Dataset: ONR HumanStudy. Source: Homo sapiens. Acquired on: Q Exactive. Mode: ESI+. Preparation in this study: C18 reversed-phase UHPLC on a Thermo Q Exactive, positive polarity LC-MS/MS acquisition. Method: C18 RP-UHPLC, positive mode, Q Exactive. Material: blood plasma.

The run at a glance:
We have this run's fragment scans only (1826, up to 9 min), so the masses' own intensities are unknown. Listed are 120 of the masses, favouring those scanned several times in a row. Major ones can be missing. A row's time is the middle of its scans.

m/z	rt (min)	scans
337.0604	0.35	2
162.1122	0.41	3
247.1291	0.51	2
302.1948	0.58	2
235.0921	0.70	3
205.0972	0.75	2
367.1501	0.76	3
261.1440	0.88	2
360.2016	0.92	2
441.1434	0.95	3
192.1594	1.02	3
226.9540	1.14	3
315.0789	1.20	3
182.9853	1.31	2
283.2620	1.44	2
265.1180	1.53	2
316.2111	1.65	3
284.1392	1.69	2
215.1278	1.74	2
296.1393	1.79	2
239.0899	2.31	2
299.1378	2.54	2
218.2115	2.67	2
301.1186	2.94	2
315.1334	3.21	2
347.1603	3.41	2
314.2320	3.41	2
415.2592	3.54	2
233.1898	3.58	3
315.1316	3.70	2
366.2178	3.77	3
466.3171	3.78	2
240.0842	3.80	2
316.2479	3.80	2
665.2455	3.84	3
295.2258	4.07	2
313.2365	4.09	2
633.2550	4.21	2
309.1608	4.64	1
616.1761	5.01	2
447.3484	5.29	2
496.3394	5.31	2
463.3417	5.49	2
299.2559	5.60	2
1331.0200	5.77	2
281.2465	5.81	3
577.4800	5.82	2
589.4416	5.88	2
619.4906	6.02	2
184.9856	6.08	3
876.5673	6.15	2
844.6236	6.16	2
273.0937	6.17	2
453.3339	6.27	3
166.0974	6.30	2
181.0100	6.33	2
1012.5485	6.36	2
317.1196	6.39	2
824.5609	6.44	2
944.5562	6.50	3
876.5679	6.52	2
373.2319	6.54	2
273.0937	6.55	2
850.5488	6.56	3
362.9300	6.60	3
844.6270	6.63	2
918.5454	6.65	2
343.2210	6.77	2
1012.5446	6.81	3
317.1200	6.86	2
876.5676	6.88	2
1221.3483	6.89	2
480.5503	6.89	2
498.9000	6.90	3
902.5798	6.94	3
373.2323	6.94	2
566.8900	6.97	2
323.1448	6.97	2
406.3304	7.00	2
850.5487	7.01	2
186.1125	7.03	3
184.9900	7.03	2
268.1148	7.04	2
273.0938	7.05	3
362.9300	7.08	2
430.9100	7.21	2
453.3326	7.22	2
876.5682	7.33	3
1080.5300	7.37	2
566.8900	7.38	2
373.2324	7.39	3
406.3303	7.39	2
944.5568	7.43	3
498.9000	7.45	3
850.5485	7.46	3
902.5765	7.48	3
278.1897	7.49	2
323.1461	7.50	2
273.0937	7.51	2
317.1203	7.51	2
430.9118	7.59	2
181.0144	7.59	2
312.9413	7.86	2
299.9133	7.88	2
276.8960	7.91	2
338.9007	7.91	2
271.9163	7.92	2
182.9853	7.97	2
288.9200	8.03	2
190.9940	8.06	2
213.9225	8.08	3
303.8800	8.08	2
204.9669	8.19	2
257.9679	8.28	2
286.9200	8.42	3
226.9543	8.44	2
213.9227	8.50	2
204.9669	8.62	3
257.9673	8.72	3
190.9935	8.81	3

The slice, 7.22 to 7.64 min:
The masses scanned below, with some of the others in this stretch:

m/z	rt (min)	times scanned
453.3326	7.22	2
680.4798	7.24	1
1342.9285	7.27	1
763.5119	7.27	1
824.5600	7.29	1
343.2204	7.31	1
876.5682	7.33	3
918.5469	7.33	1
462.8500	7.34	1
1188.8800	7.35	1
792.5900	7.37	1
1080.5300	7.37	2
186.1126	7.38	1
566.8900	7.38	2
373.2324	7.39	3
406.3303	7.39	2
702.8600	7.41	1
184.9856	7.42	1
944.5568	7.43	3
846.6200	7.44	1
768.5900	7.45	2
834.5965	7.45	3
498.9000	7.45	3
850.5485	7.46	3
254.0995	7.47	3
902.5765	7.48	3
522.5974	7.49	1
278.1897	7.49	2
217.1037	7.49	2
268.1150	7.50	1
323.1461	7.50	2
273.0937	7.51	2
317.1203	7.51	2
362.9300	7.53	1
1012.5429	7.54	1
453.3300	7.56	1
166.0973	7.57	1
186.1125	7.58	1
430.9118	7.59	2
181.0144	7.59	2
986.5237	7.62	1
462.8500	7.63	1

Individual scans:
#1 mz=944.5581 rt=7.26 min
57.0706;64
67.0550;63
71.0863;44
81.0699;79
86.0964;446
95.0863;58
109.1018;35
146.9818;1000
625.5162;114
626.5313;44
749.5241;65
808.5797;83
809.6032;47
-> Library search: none. Formula: undetermined. Small ions: 95.0863 C7H11+, 86.0964 C5H12N+, 81.0699 C6H9+, 67.0550 C5H7+, 57.0706 C4H9+.

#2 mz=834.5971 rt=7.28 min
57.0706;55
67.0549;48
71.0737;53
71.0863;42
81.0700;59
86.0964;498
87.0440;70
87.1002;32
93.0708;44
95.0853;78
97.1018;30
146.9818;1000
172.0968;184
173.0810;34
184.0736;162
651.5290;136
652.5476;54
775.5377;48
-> Likely formula C46H86NO8P ([M+Na]+, ion C46H86NNaO8P+).
Annotated peaks:
- 172.0968 C8H14NO3+
- 146.9818 C2H5NaO4P+
- 95.0853 C7H11+
- 93.0708 C7H9+
- 87.0440 C4H7O2+
- 86.0964 C5H12N+
- 81.0700 C6H9+
- 71.0863 C5H11+
- 67.0549 C5H7+
- 57.0706 C4H9+

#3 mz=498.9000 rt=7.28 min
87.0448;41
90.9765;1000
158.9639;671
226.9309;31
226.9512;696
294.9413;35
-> Reads as salt cluster ion.

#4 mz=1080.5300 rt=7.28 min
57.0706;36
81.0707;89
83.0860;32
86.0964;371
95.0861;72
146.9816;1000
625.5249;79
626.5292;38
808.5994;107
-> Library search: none. Formula: undetermined. Small ions: 95.0861 C7H11+, 86.0964 C5H12N+, 81.0707 C6H9+.

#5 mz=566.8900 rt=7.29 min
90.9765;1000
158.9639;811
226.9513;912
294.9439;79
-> Reads as salt cluster ion.

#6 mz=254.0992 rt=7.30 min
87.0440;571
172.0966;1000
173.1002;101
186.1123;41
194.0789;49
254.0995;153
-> Tentatively 2-[acetyl(2-acetyloxyethyl)amino]ethyl acetate, CC(=O)OCCN(CCOC(C)=O)C(C)=O (C10H17NO5, [M+Na]+).
Chance of each structure for C10H17NO5 [M+Na]+:
- 2-[acetyl(2-acetyloxyethyl)amino]ethyl acetate, CC(=O)OCCN(CCOC(C)=O)C(C)=O: 0.65
- something else: 0.35
Annotated peaks:
- 254.0995 C10H17NNaO5+ precursor
- 194.0789 C8H13NNaO3+ loss of C2H4O2
- 186.1123 C9H16NO3+ loss of CHNaO2
- 172.0966 C8H14NO3+ loss of C2H3NaO2
- 87.0440 C4H7O2+

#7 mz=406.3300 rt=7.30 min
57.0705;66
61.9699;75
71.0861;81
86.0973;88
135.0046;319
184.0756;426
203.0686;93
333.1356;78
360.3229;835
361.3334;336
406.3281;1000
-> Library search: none. Formula: undetermined. Small ions: 86.0973 C5H12N+, 71.0861 C5H11+, 57.0705 C4H9+.

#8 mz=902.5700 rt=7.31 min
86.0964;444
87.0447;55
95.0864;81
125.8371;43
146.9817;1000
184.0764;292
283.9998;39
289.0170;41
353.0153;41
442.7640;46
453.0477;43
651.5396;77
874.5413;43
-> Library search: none. Formula: undetermined. Small ions: 95.0864 C7H11+, 87.0447 C4H7O2+, 86.0964 C5H12N+.

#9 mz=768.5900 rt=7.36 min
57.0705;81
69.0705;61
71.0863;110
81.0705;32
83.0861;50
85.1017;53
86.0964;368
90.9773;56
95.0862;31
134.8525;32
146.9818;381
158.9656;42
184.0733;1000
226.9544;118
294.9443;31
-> Likely the lipid PC O-36:4 (C44H82NO7P, [M+H]+).
Annotated peaks:
- 184.0733 C5H15NO4P+
- 86.0964 C5H12N+
- 85.1017 C6H13+
- 83.0861 C6H11+
- 71.0863 C5H11+
- 69.0705 C5H9+
- 57.0705 C4H9+

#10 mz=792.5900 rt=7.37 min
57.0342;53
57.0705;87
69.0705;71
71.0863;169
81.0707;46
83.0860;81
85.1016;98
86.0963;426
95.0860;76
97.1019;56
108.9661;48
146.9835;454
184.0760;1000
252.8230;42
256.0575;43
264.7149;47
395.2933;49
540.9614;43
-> Likely the lipid PC O-38:6 (C46H82NO7P, [M+H]+).
Annotated peaks:
- 256.0575 C7H15NO7P+
- 184.0760 C12H10NO+
- 146.9835 C4H4O4P+
- 97.1019 C7H13+
- 95.0860 C7H11+
- 86.0963 C5H12N+
- 85.1016 C6H13+
- 83.0860 C6H11+
- 81.0707 C6H9+
- 71.0863 C5H11+
- 69.0705 C5H9+
- 57.0705 C4H9+
- 57.0342 C3H5O+

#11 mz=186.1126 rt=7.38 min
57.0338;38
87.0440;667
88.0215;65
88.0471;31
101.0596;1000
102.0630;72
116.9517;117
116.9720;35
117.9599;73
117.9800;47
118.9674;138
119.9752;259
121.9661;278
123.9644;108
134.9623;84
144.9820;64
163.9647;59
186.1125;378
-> Best ion formula, uncertain: C9H16NO3+.
Annotated peaks:
- 186.1125 C9H16NO3+ precursor
- 101.0596 C5H9O2+ loss of C4H7NO
- 87.0440 C4H7O2+ loss of C5H9NO

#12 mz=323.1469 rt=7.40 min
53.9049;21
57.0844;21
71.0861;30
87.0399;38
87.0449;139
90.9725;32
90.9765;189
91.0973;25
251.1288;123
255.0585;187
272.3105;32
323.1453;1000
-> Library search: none. Formula: undetermined. Small ions: 87.0449 C4H7O2+, 71.0861 C5H11+.

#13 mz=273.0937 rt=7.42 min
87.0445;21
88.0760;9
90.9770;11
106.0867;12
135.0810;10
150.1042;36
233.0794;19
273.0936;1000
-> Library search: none. Formula: undetermined. Small ions: 135.0810 C9H11O+, 87.0445 C4H7O2+.

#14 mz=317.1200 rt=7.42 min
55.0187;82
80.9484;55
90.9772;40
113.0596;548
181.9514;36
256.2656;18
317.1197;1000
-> Likely formula C12H22O8 ([M+Na]+, ion C12H22NaO8+). This ion alone may not settle the call.
Annotated peaks:
- 317.1197 C12H22NaO8+ precursor
- 113.0596 C6H9O2+
- 55.0187 C3H3O+

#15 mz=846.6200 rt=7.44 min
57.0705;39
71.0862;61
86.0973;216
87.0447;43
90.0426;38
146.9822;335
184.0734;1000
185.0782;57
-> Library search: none. Formula: undetermined. Small ions: 86.0973 C5H12N+, 71.0862 C5H11+.

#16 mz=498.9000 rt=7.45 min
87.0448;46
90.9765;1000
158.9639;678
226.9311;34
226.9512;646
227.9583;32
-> Reads as salt cluster ion.

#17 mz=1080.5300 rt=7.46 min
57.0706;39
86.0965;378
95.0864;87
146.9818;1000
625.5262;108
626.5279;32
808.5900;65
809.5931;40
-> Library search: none. Formula: undetermined. Small ions: 95.0864 C7H11+, 86.0965 C5H12N+.

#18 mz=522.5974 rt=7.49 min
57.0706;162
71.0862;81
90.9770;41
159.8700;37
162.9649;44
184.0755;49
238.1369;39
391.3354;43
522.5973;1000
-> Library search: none. Formula: undetermined. Small ions: 71.0862 C5H11+, 57.0706 C4H9+.

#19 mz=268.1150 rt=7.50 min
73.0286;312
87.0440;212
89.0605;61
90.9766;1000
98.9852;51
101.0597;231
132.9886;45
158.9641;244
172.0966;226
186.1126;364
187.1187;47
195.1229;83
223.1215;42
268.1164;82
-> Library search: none. Formula: undetermined. Small ions: 89.0605 C4H9O2+, 87.0440 C4H7O2+, 73.0286 C3H5O2+.

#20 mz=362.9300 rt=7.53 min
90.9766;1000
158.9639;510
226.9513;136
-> Reads as salt cluster ion.

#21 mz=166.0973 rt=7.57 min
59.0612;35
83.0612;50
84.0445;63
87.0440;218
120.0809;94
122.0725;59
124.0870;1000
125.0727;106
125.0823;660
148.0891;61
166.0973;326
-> Likely formula C8H11N3O ([M+H]+, ion C8H12N3O+).
Chance of each structure for C8H11N3O [M+H]+:
- N-(2,5-dimethylpyrimidin-4-yl)acetamide, CC(=O)Nc1nc(C)ncc1C (in silico): 0.09
- CC(=O)Nc1cnc(C)nc1C (in silico): 0.04
- CC(=O)Nc1nc(C)cnc1C (in silico): 0.04
- something else: 0.83
Annotated peaks:
- 166.0973 C8H12N3O+ precursor
- 124.0870 C6H10N3+ loss of C2H2O
- 84.0445 C4H6NO+ loss of C4H6N2
- 83.0612 C4H7N2+ loss of C4H5NO

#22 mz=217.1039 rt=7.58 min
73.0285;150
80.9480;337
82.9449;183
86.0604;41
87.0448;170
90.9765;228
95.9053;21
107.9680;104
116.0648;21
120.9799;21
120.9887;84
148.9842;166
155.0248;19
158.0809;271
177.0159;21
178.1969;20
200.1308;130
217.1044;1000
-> Reads as inorganic or metal-containing ion. A better scan would help confirm this.

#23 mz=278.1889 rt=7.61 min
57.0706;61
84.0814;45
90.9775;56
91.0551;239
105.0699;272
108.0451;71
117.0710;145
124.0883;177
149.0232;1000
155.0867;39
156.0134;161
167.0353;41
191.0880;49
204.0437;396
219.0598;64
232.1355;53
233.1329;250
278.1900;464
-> Ion formula C20H24N+; adduct and structure open. Much of the strong signal is not assigned to this ion.

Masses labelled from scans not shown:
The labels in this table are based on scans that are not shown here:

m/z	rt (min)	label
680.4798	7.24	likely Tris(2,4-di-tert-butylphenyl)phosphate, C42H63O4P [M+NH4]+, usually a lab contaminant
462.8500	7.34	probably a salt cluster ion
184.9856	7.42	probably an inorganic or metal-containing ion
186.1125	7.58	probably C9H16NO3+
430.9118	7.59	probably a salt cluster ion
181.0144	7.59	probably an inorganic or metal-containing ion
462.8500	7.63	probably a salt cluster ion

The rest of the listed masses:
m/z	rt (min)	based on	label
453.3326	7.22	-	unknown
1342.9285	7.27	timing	probably [2M+NH4]+ of the molecule that gives 680.4798 (likely Tris(2,4-di-tert-butylphenyl)phosphate), usually a lab contaminant
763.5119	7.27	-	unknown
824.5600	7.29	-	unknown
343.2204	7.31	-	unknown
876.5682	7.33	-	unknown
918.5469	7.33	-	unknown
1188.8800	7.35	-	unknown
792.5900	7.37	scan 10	likely PC O-38:6, C46H82NO7P [M+H]+
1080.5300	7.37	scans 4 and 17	unknown
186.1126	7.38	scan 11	tentatively C9H16NO3+
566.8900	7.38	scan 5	probably a salt cluster ion
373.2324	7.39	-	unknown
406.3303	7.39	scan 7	unknown
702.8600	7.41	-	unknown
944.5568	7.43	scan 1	unknown
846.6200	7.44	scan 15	unknown
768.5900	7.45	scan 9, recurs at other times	likely PC O-36:4, C44H82NO7P [M+H]+ (perhaps background, or a peak's tail)
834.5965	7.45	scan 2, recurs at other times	probably C46H86NO8P [M+Na]+ (perhaps background, or a peak's tail)
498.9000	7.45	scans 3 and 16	probably a salt cluster ion
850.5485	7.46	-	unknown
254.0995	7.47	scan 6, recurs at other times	tentatively 2-[acetyl(2-acetyloxyethyl)amino]ethyl acetate, C10H17NO5 [M+Na]+, usually a lab contaminant (perhaps background, or a peak's tail)
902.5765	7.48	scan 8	unknown
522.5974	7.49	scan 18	unknown
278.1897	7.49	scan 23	probably C20H24N+ (the spectrum may be mixed)
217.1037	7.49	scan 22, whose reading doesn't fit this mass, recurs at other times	unknown (perhaps background, or a peak's tail)
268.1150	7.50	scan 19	unknown
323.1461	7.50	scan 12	unknown
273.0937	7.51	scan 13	unknown
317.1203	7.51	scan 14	probably C12H22O8 [M+Na]+
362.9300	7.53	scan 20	probably a salt cluster ion
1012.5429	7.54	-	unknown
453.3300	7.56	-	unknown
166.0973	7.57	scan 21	probably C8H11N3O [M+H]+
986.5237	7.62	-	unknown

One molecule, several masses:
- At 7.24 min, 2 masses probably come from one molecule, likely Tris(2,4-di-tert-butylphenyl)phosphate (C42H63O4P), usually a lab contaminant: 680.4798 [M+NH4]+ and 1342.9285 [2M+NH4]+.